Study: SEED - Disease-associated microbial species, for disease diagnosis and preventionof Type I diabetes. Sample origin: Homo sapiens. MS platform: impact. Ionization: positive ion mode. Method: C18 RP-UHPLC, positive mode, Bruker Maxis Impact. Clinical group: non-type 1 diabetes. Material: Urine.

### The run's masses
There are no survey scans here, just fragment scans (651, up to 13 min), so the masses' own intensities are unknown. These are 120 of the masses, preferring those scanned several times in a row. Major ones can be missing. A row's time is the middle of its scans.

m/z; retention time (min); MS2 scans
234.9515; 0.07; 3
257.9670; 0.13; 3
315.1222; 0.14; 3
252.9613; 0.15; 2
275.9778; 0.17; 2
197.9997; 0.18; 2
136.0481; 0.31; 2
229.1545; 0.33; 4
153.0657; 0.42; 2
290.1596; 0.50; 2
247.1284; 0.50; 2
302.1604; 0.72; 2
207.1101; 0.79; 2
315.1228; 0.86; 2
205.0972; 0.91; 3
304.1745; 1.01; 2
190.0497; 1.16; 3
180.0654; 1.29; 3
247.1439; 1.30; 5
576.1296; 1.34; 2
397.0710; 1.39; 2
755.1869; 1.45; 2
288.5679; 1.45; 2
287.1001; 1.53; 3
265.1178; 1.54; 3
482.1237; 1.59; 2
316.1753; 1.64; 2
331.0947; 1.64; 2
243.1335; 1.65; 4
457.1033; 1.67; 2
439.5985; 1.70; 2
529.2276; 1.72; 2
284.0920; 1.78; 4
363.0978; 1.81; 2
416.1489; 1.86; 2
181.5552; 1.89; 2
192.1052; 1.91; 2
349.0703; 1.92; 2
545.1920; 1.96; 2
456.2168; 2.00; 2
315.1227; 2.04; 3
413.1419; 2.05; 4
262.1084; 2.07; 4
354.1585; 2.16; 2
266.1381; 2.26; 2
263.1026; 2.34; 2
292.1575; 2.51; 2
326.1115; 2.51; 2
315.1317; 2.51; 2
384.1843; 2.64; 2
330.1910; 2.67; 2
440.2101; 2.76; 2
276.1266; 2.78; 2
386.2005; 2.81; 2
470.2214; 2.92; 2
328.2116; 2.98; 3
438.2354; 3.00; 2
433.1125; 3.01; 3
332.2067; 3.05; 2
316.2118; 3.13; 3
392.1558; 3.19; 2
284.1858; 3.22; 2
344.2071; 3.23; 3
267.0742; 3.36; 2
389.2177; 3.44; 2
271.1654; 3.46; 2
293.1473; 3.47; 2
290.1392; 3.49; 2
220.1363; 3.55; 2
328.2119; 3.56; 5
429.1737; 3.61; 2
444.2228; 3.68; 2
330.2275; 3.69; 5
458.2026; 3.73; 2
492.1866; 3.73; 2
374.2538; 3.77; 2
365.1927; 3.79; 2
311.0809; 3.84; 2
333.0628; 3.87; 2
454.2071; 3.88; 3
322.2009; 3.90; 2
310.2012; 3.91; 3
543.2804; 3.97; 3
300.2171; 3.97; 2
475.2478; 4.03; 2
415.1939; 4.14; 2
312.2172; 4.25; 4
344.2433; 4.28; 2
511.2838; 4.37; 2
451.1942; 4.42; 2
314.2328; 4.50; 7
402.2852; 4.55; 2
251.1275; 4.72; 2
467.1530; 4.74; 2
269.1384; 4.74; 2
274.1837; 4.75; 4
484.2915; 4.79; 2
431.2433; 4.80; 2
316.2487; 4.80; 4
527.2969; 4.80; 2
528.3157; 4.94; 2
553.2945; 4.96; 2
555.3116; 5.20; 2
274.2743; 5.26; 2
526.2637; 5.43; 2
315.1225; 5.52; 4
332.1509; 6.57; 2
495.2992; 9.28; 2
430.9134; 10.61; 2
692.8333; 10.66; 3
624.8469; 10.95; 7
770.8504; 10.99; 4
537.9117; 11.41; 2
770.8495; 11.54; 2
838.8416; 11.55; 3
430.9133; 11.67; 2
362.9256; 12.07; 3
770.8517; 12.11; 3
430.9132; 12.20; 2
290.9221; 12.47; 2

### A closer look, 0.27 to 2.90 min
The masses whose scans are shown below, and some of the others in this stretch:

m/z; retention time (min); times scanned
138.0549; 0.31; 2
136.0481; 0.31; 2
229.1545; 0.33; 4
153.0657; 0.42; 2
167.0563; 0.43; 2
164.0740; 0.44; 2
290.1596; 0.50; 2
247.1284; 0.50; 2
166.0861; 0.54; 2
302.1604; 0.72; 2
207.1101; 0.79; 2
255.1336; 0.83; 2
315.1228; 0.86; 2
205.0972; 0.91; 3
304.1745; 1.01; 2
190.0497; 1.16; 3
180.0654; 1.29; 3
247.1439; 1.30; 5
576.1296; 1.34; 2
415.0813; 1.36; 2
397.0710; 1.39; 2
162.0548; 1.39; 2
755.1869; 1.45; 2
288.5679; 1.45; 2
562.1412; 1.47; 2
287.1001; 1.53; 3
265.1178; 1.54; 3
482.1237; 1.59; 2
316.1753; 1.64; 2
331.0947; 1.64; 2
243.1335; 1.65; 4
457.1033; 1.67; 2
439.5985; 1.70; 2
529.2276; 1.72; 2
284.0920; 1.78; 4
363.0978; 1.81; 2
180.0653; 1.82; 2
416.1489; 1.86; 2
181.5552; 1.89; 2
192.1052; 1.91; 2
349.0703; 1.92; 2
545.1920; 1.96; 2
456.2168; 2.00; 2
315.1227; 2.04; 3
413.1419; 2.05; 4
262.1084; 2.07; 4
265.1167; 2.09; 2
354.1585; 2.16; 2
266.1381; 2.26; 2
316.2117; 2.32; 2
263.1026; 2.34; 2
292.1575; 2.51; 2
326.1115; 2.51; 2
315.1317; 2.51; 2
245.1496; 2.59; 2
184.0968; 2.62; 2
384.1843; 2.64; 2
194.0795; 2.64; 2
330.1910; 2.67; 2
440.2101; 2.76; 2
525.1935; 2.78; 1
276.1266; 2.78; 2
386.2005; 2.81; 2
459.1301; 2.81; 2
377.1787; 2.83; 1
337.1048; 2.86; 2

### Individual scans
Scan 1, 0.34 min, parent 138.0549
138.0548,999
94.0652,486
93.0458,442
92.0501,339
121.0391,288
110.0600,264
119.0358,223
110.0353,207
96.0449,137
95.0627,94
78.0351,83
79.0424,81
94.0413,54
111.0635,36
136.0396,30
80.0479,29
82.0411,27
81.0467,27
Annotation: Composition C7H8NO2+; not identified further.
Assigned peaks: 138.0548 precursor; 119.0358 C7H5NO+•; 110.0600 C6H8NO+ loss of CO; 110.0353 C6H6O2+•; 96.0449 C5H6NO+ loss of C2H2O; 94.0652 C6H8N+ loss of CO2; 94.0413 C6H6O+•; 92.0501 C6H6N+ loss of CH2O2; 79.0424 C5H5N+•

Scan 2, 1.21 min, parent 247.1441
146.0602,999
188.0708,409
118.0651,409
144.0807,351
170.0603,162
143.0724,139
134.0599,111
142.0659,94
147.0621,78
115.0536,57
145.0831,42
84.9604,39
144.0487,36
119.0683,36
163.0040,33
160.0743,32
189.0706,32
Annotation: Composition C14H19N2O2+; not identified further.
Assigned peaks: 188.0708 C11H10NO2+ loss of C3H9N; 170.0603 C11H8NO+; 146.0602 C9H8NO+ loss of C5H11NO; 144.0807 C10H10N+ loss of C4H9NO2; 143.0724 C10H9N+•; 142.0659 C10H8N+ loss of C4H11NO2; 134.0599 C8H8NO+ loss of C6H11NO; 118.0651 C8H8N+ loss of C6H11NO2; 115.0536 C9H7+ loss of C5H12N2O2

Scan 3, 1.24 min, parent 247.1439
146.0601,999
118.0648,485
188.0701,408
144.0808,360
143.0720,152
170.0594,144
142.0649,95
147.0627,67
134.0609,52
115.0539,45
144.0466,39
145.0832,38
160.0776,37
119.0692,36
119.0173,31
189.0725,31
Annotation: Composition C14H19N2O2+; not identified further. Likely class: Carboxylic acids and derivatives.
Assigned peaks: 188.0701 C11H10NO2+ loss of C3H9N; 170.0594 C11H8NO+; 146.0601 C9H8NO+ loss of C5H11NO; 144.0808 C10H10N+ loss of C4H9NO2; 143.0720 C10H9N+•; 142.0649 C10H8N+ loss of C4H11NO2; 134.0609 C8H8NO+ loss of C6H11NO; 118.0648 C8H8N+ loss of C6H11NO2; 115.0539 C9H7+ loss of C5H12N2O2

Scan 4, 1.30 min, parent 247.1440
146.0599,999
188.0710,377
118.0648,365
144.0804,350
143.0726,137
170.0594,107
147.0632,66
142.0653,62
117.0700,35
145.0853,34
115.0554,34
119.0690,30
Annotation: Composition C14H19N2O2+; not identified further.
Assigned peaks: 188.0710 C11H10NO2+ loss of C3H9N; 170.0594 C11H8NO+; 146.0599 C9H8NO+ loss of C5H11NO; 144.0804 C10H10N+ loss of C4H9NO2; 143.0726 C10H9N+•; 142.0653 C10H8N+ loss of C4H11NO2; 118.0648 C8H8N+ loss of C6H11NO2

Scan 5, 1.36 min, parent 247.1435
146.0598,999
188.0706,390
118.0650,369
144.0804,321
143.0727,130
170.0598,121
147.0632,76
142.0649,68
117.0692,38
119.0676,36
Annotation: Composition C14H19N2O2+; not identified further.
Assigned peaks: 188.0706 C11H10NO2+ loss of C3H9N; 170.0598 C11H8NO+; 146.0598 C9H8NO+ loss of C5H11NO; 144.0804 C10H10N+ loss of C4H9NO2; 143.0727 C10H9N+•; 142.0649 C10H8N+ loss of C4H11NO2; 118.0650 C8H8N+ loss of C6H11NO2

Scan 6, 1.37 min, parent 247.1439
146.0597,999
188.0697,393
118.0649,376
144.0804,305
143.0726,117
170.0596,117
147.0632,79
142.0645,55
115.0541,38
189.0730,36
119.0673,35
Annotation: Composition C14H19N2O2+; not identified further. Likely class: Carboxylic acids and derivatives.
Assigned peaks: 188.0697 C11H10NO2+ loss of C3H9N; 170.0596 C11H8NO+; 146.0597 C9H8NO+ loss of C5H11NO; 144.0804 C10H10N+ loss of C4H9NO2; 143.0726 C10H9N+•; 142.0645 C10H8N+ loss of C4H11NO2; 118.0649 C8H8N+ loss of C6H11NO2

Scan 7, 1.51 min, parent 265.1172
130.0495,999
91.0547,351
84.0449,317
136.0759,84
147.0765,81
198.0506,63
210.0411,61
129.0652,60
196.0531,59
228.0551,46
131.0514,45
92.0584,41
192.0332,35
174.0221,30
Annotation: [M+H]+, C13H16N2O4, NC(=O)CCC(NC(=O)Cc1ccccc1)C(=O)O, Phenylacetylglutamine [level 2] Stereochemistry is not determined.
Assigned peaks: 147.0765 C5H11N2O3+ (*NC(CCC(N)=O)C(=O)O); 136.0759 C8H10NO+ (*NC(=O)Cc1ccccc1); 130.0495 C5H8NO3+ (*C(CCC(N)=O)C(=O)O); 129.0652 C5H9N2O2+ loss of C8H8O2; 91.0547 C7H7+ benzyl/tropylium; 84.0449 C4H6NO+ loss of C9H11NO3

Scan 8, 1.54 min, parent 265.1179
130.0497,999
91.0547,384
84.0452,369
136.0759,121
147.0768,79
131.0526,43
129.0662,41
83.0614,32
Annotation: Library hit: Phenylacetylglutamine; C13H16N2O4; [M+H]+; NC(=O)CCC(NC(=O)Cc1ccccc1)C(=O)O.
Assigned peaks: 147.0768 C5H11N2O3+ (*NC(CCC(N)=O)C(=O)O); 136.0759 C8H10NO+ (*NC(=O)Cc1ccccc1); 130.0497 C5H8NO3+ (*C(CCC(N)=O)C(=O)O); 129.0662 C5H9N2O2+ loss of C8H8O2; 91.0547 C7H7+ benzyl/tropylium; 84.0452 C4H6NO+ loss of C9H11NO3

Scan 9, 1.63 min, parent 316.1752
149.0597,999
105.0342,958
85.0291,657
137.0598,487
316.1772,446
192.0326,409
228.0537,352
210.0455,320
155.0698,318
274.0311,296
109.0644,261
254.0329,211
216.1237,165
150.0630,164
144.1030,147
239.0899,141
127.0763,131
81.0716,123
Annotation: Level 3: CAR 8:2;O2 | C15H25NO6 | [M+H]+.
Assigned peaks: 316.1772 precursor; 216.1237 C10H18NO4+ loss of C5H8O2; 155.0698 C8H11O3+ loss of C7H15NO3; 149.0597 C9H9O2+; 137.0598 C8H9O2+ loss of C7H17NO4; 127.0763 C7H11O2+ loss of C8H15NO4; 109.0644 C7H9O+; 105.0342 C7H5O+; 85.0291 C4H5O2+

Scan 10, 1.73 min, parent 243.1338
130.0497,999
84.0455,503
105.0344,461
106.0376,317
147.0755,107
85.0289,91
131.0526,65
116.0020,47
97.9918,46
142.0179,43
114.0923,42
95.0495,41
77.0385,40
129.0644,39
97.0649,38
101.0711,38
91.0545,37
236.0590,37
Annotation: C11H19N2O4+; most likely C11H18N2O4 as [M+H]+. No structure assigned.
Assigned peaks: 147.0755 C5H11N2O3+ loss of C6H8O; 130.0497 C5H8NO3+ loss of C6H11NO; 114.0923 C6H12NO+ loss of C5H7NO3; 105.0344 C7H5O+; 95.0495 C6H7O+ loss of C5H12N2O3; 85.0289 C4H5O2+ loss of C7H14N2O2

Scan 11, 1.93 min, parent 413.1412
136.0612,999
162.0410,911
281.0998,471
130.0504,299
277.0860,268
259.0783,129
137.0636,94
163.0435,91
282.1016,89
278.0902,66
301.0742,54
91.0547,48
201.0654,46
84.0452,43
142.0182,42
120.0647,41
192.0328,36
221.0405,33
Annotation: [M+H]+ of C15H20N6O8. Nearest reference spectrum N6-Threonylcarbamoyladenosine, OC1C(O)C(CO)OC1n1cnc2c(NC(=O)NC(C(=O)O)C(C)O)ncnc21; the fit is partial, so an isomer is as likely.
Assigned peaks: 281.0998 C10H13N6O4+ loss of C5H8O4; 162.0410 C6H4N5O+; 120.0647 C4H10NO3+

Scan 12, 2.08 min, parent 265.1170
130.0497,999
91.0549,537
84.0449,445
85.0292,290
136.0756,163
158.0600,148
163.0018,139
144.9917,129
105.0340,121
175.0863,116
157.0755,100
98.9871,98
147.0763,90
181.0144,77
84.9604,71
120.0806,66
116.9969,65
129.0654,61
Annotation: Level 3: C13H16N2O4 | [M+H]+ | Phenylacetylglutamine or isomer | O=C(Cc1ccccc1)NC(CCC(N)=O)C(=O)O.
Assigned peaks: 147.0763 C5H11N2O3+ loss of C8H6O; 136.0756 C8H10NO+ loss of C5H7NO3; 130.0497 C5H8NO3+ loss of C8H9NO; 129.0654 C5H9N2O2+ loss of C8H8O2; 91.0549 C7H7+ loss of C6H10N2O4; 84.0449 C4H6NO+ loss of C9H11NO3

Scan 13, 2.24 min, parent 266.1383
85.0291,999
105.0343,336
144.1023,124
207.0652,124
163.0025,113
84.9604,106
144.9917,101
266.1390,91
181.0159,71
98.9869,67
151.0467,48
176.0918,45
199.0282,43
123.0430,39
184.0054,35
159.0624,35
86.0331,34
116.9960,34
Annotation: Tentative composition C14H20NO4+. This scan alone may not settle the call.
Assigned peaks: 266.1390 precursor; 207.0652 C11H11O4+ loss of C3H9N; 176.0918 C7H14NO4+ loss of C7H6; 144.1023 C7H14NO2+ loss of C7H6O2; 105.0343 C7H5O+ loss of C7H15NO3; 85.0291 C4H5O2+ loss of C10H15NO2

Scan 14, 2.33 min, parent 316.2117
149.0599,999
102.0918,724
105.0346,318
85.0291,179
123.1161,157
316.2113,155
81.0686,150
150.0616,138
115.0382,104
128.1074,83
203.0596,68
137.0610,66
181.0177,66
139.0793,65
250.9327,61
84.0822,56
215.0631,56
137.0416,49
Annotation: Tentatively the lipid CAR 9:1;O (C16H29NO5, [M+H]+). This scan alone may not settle the call.
Assigned peaks: 316.2113 precursor; 149.0599 C9H9O2+; 128.1074 C7H14NO+ loss of C9H16O4; 123.1161 C9H15+ loss of C7H15NO5; 115.0382 C5H7O3+; 102.0918 C5H12NO+; 85.0291 C4H5O2+

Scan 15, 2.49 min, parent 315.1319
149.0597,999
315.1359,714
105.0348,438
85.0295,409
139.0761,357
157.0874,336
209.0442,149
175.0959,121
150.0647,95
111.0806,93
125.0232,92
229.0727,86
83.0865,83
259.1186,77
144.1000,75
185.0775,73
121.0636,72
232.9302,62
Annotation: Fragments with one fitting formula: 125.0232 C6H5O3+, 111.0806 C7H11O+.

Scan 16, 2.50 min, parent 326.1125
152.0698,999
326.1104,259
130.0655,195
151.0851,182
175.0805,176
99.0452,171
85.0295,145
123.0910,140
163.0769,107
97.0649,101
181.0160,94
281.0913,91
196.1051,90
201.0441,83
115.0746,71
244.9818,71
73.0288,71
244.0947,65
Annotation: Tentative composition C15H17N3NaO4+. This scan alone may not settle the call.
Chance of each structure for C15H17N3O4 [M+Na]+: indol-3-ylacetylglutamine, NC(=O)CCC(NC(=O)Cc1c[nH]c2ccccc12)C(=O)O (0.16); none of these (0.84)
Assigned peaks: 326.1104 precursor; 244.0947 C12H15NNaO3+ loss of C3H2N2O; 152.0698 C8H10NO2+ loss of C7H7N2NaO2; 151.0851 C6H12N2NaO+ loss of C9H5NO3; 130.0655 C9H8N+ loss of C6H9N2NaO4; 123.0910 C7H11N2+; 115.0746 C6H11O2+; 97.0649 C6H9O+; 73.0288 C3H5O2+

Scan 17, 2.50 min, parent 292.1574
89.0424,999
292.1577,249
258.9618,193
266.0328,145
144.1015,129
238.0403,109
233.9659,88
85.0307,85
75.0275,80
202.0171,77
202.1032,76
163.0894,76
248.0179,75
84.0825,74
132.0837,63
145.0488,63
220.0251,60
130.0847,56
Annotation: Tentative composition C13H26NO4S+. This scan alone may not settle the call.
Assigned peaks: 292.1577 precursor; 145.0488 C6H9O4+ loss of C7H17NS; 144.1015 C7H14NO2+ loss of C6H12O2S; 132.0837 C6H14NS+ loss of C7H12O4; 89.0424 C4H9S+

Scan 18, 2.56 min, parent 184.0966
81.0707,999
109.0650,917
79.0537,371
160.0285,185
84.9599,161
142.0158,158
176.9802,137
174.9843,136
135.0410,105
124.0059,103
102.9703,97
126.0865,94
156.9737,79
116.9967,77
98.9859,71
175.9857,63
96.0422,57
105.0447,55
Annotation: Tentative composition C9H14NO3+. This spectrum alone may not be enough to confirm it.
Assigned peaks: 109.0650 C7H9O+ loss of C2H5NO2; 81.0707 C6H9+ loss of C3H5NO3; 79.0537 C6H7+ loss of C3H7NO3

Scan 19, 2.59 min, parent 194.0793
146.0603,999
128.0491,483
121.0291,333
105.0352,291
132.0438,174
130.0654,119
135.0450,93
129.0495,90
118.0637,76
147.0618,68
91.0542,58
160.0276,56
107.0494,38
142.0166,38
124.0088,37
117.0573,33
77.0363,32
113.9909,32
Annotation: C10H12NO3+; most likely C10H11NO3 as [M+H]+. No structure assigned.
Chance of each structure for C10H11NO3 [M+H]+: Betamipron, O=C(O)CCNC(=O)c1ccccc1 (0.22); 2-amino-4-oxo-4-phenylbutanoic acid, NC(CC(=O)c1ccccc1)C(=O)O (0.10); none of these (0.68)
Assigned peaks: 146.0603 C9H8NO+ loss of CH4O2; 135.0450 C8H7O2+ loss of C2H5NO; 132.0438 C8H6NO+ loss of C2H6O2; 130.0654 C9H8N+ loss of CH2O2 + H2O; 128.0491 C9H6N+; 121.0291 C7H5O2+ loss of C3H7NO; 91.0542 C7H7+ loss of C3H5NO3

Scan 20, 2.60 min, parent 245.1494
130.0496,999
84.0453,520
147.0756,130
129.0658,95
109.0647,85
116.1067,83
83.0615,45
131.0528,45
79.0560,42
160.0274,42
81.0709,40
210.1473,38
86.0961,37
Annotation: Tentatively hexanoylglutamine, CCCCCC(=O)NC(CCC(N)=O)C(=O)O or a related isomer (C11H20N2O4, [M+H]+). Likely class: Carboxylic acids and derivatives. This scan alone may not settle the call.
Chance of each structure for C11H20N2O4 [M+H]+: hexanoylglutamine, CCCCCC(=O)NC(CCC(N)=O)C(=O)O (0.39); isocaproylglutamine, CC(C)CCC(=O)NC(CCC(N)=O)C(=O)O (0.10); none of these (0.51)
Assigned peaks: 147.0756 C5H11N2O3+ loss of C6H10O; 130.0496 C5H8NO3+ loss of C6H13NO; 129.0658 C5H9N2O2+ loss of C6H12O2; 116.1067 C6H14NO+ loss of C5H7NO3; 109.0647 C7H9O+ loss of C4H12N2O3; 84.0453 C4H6NO+ loss of C7H15NO3

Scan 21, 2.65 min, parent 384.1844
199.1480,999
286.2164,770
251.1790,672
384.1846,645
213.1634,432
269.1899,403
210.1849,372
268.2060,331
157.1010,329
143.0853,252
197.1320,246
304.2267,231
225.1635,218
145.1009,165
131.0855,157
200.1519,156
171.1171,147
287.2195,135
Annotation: C19H30NO5S+; most likely C19H29NO5S as [M+H]+. No structure assigned.
Assigned peaks: 384.1846 precursor; 304.2267 C19H30NO2+ loss of SO3; 286.2164 C19H28NO+ loss of H2O4S; 225.1635 C17H21+; 213.1634 C16H21+ loss of C3H9NO5S; 210.1849 C13H24NO+ loss of C6H6O4S; 199.1480 C15H19+ loss of C4H11NO5S; 197.1320 C15H17+; 171.1171 C13H15+; 157.1010 C12H13+; 145.1009 C11H13+; 143.0853 C11H11+; 131.0855 C10H11+

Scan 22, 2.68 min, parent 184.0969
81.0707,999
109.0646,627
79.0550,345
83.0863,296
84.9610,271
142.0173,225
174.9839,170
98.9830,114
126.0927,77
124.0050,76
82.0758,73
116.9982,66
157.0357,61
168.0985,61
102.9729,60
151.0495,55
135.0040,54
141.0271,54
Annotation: Tentative composition C9H14NO3+. This spectrum alone may not be enough to confirm it.
Assigned peaks: 109.0646 C7H9O+ loss of C2H5NO2; 83.0863 C6H11+ loss of C3H3NO3; 81.0707 C6H9+ loss of C3H5NO3; 79.0550 C6H7+ loss of C3H7NO3

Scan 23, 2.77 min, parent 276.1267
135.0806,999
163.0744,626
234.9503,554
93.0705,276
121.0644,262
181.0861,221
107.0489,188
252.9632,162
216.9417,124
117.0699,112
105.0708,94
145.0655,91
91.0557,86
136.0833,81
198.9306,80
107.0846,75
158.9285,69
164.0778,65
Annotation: Fragments with one fitting formula: 117.0699 C9H9+, 93.0705 C7H9+.

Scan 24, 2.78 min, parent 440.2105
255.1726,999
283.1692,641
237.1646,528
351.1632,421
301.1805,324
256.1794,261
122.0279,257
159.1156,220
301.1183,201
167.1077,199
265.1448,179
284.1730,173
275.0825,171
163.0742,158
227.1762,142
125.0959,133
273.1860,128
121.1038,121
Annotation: Fragments with one fitting formula: 125.0959 C8H13O+.

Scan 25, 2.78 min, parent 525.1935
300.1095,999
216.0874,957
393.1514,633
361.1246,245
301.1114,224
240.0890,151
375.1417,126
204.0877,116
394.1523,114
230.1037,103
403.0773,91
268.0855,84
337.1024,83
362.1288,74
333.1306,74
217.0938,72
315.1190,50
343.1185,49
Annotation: [M+H]+ of C21H28N6O10; best candidate, uncertain: COC(=O)NC(C(=O)OC)C(O)Cc1c(C)nc2n(C)c3c(ncn3C3OC(CO)C(O)C3O)c(=O)n12.
Chance of each structure for C21H28N6O10 [M+H]+: COC(=O)NC(C(=O)OC)C(O)Cc1c(C)nc2n(C)c3c(ncn3C3OC(CO)C(O)C3O)c(=O)n12 (0.56); none of these (0.44)
Assigned peaks: 403.0773 C18H15N2O9+; 393.1514 C16H21N6O6+ loss of C5H8O4; 375.1417 C16H19N6O5+ loss of C5H10O5; 337.1024 C15H17N2O7+ loss of C6H12N4O3; 300.1095 C14H14N5O3+; 230.1037 C11H12N5O+; 217.0938 C7H13N4O4+; 204.0877 C9H10N5O+

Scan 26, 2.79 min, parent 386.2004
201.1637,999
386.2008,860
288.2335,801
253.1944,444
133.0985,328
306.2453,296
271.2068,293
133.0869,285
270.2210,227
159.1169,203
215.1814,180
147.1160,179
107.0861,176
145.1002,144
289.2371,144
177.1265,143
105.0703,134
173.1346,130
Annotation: Fragments with one fitting formula: 159.1169 C12H15+, 107.0861 C8H11+, 105.0703 C8H9+.

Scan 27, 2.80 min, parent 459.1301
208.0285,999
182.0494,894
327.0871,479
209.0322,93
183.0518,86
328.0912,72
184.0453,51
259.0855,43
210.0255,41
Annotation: [M+H]+ of C16H22N6O8S, probably CSc1nc(NC(=O)NC(C(=O)O)C(C)O)c2ncn(C3OC(CO)C(O)C3O)c2n1. Likely class: Purine nucleosides.
Chance of each structure for C16H22N6O8S [M+H]+: CSc1nc(NC(=O)NC(C(=O)O)C(C)O)c2ncn(C3OC(CO)C(O)C3O)c2n1 (0.73); none of these (0.27)
Assigned peaks: 327.0871 C11H15N6O4S+ (*n1cnc2c(NC(=O)NC(C(=O)O)C(C)O)nc(SC)nc21); 210.0255 C6H4N5O4+; 208.0285 C7H6N5OS+; 184.0453 C4H10NO7+; 182.0494 C6H8N5S+

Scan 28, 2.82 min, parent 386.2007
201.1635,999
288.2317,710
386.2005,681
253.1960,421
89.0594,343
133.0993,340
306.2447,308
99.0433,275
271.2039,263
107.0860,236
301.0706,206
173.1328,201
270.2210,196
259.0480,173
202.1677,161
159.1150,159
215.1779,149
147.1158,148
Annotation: Losses from the precursor: SO3 to 306.2447. Fragments with one fitting formula: 173.1328 C13H17+, 107.0860 C8H11+, 89.0594 C4H9O2+.

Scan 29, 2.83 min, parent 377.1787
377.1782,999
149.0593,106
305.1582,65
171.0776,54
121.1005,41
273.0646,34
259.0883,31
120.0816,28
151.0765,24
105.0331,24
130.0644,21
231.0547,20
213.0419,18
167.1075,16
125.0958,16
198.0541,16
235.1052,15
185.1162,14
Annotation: Fragments with one fitting formula: 130.0644 C9H8N+, 121.1005 C9H13+.

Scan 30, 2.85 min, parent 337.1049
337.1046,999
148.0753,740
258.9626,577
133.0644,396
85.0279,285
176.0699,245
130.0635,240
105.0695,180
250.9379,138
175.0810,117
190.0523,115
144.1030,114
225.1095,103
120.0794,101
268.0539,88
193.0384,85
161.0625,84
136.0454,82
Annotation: Fragments with one fitting formula: 105.0695 C8H9+, 85.0279 C4H5O2+.

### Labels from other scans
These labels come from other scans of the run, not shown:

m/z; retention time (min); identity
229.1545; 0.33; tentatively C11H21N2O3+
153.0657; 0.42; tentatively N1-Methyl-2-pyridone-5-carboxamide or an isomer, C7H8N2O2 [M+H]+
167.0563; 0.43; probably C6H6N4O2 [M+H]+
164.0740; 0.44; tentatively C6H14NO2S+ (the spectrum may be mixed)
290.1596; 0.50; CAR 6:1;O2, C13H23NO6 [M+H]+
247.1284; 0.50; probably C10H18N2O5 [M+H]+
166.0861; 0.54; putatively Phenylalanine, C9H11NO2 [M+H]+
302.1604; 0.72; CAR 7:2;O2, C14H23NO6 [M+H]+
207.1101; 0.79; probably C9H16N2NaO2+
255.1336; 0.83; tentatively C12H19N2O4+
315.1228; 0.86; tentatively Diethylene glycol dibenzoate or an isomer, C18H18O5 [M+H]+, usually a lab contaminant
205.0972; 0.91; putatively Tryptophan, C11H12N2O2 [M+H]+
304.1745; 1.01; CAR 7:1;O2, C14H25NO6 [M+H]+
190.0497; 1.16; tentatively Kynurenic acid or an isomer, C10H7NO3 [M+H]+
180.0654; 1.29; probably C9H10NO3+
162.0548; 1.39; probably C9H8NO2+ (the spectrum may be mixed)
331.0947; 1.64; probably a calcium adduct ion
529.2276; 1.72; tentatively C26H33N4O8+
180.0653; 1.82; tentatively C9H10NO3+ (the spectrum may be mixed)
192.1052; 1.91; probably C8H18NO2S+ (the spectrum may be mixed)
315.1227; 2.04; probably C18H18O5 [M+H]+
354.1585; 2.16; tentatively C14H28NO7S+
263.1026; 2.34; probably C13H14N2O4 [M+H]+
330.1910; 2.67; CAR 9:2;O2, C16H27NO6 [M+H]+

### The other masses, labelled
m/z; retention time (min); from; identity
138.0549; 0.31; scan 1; C7H8NO2+
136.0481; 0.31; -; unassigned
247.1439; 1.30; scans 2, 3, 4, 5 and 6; C14H19N2O2+
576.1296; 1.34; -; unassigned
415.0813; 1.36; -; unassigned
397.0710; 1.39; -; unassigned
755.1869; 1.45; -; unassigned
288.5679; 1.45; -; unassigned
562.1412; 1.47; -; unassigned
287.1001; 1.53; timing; probably [M+Na]+ of the molecule that gives 265.1178 (putatively Phenylacetylglutamine)
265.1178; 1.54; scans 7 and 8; putatively Phenylacetylglutamine, C13H16N2O4 [M+H]+
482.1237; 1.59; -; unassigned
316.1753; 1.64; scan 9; CAR 8:2;O2, C15H25NO6 [M+H]+
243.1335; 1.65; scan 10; probably C11H18N2O4 [M+H]+
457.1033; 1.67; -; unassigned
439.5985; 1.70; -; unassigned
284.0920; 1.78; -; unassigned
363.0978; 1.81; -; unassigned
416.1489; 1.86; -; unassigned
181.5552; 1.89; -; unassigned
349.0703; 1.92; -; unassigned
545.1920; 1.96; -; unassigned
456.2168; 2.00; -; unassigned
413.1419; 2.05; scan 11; tentatively N6-Threonylcarbamoyladenosine or an isomer, C15H20N6O8 [M+H]+
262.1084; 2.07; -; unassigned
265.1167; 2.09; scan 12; tentatively Phenylacetylglutamine or an isomer, C13H16N2O4 [M+H]+
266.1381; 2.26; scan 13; tentatively C14H20NO4+
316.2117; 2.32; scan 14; tentatively CAR 9:1;O, C16H29NO5 [M+H]+
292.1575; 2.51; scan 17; tentatively C13H26NO4S+
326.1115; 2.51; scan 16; tentatively C15H17N3NaO4+
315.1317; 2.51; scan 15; unassigned
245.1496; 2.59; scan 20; tentatively hexanoylglutamine or an isomer, C11H20N2O4 [M+H]+
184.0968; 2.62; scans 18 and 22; tentatively C9H14NO3+
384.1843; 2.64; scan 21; probably C19H29NO5S [M+H]+
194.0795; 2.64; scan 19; probably C10H11NO3 [M+H]+
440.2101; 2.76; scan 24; unassigned
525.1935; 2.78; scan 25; tentatively COC(=O)NC(C(=O)OC)C(O)Cc1c(C)nc2n(C)c3c(ncn3C3OC(CO)C(O)C3O)c(=O)n12, C21H28N6O10 [M+H]+
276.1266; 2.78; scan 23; unassigned
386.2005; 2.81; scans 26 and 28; unassigned
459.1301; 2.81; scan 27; likely CSc1nc(NC(=O)NC(C(=O)O)C(C)O)c2ncn(C3OC(CO)C(O)C3O)c2n1, C16H22N6O8S [M+H]+
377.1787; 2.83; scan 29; unassigned
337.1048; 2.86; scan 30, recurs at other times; unassigned (perhaps background, or a peak's tail)

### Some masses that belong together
- At 1.54 min, 2 masses probably come from one molecule, putatively Phenylacetylglutamine (C13H16N2O4): 265.1178 [M+H]+ and 287.1001 [M+Na]+.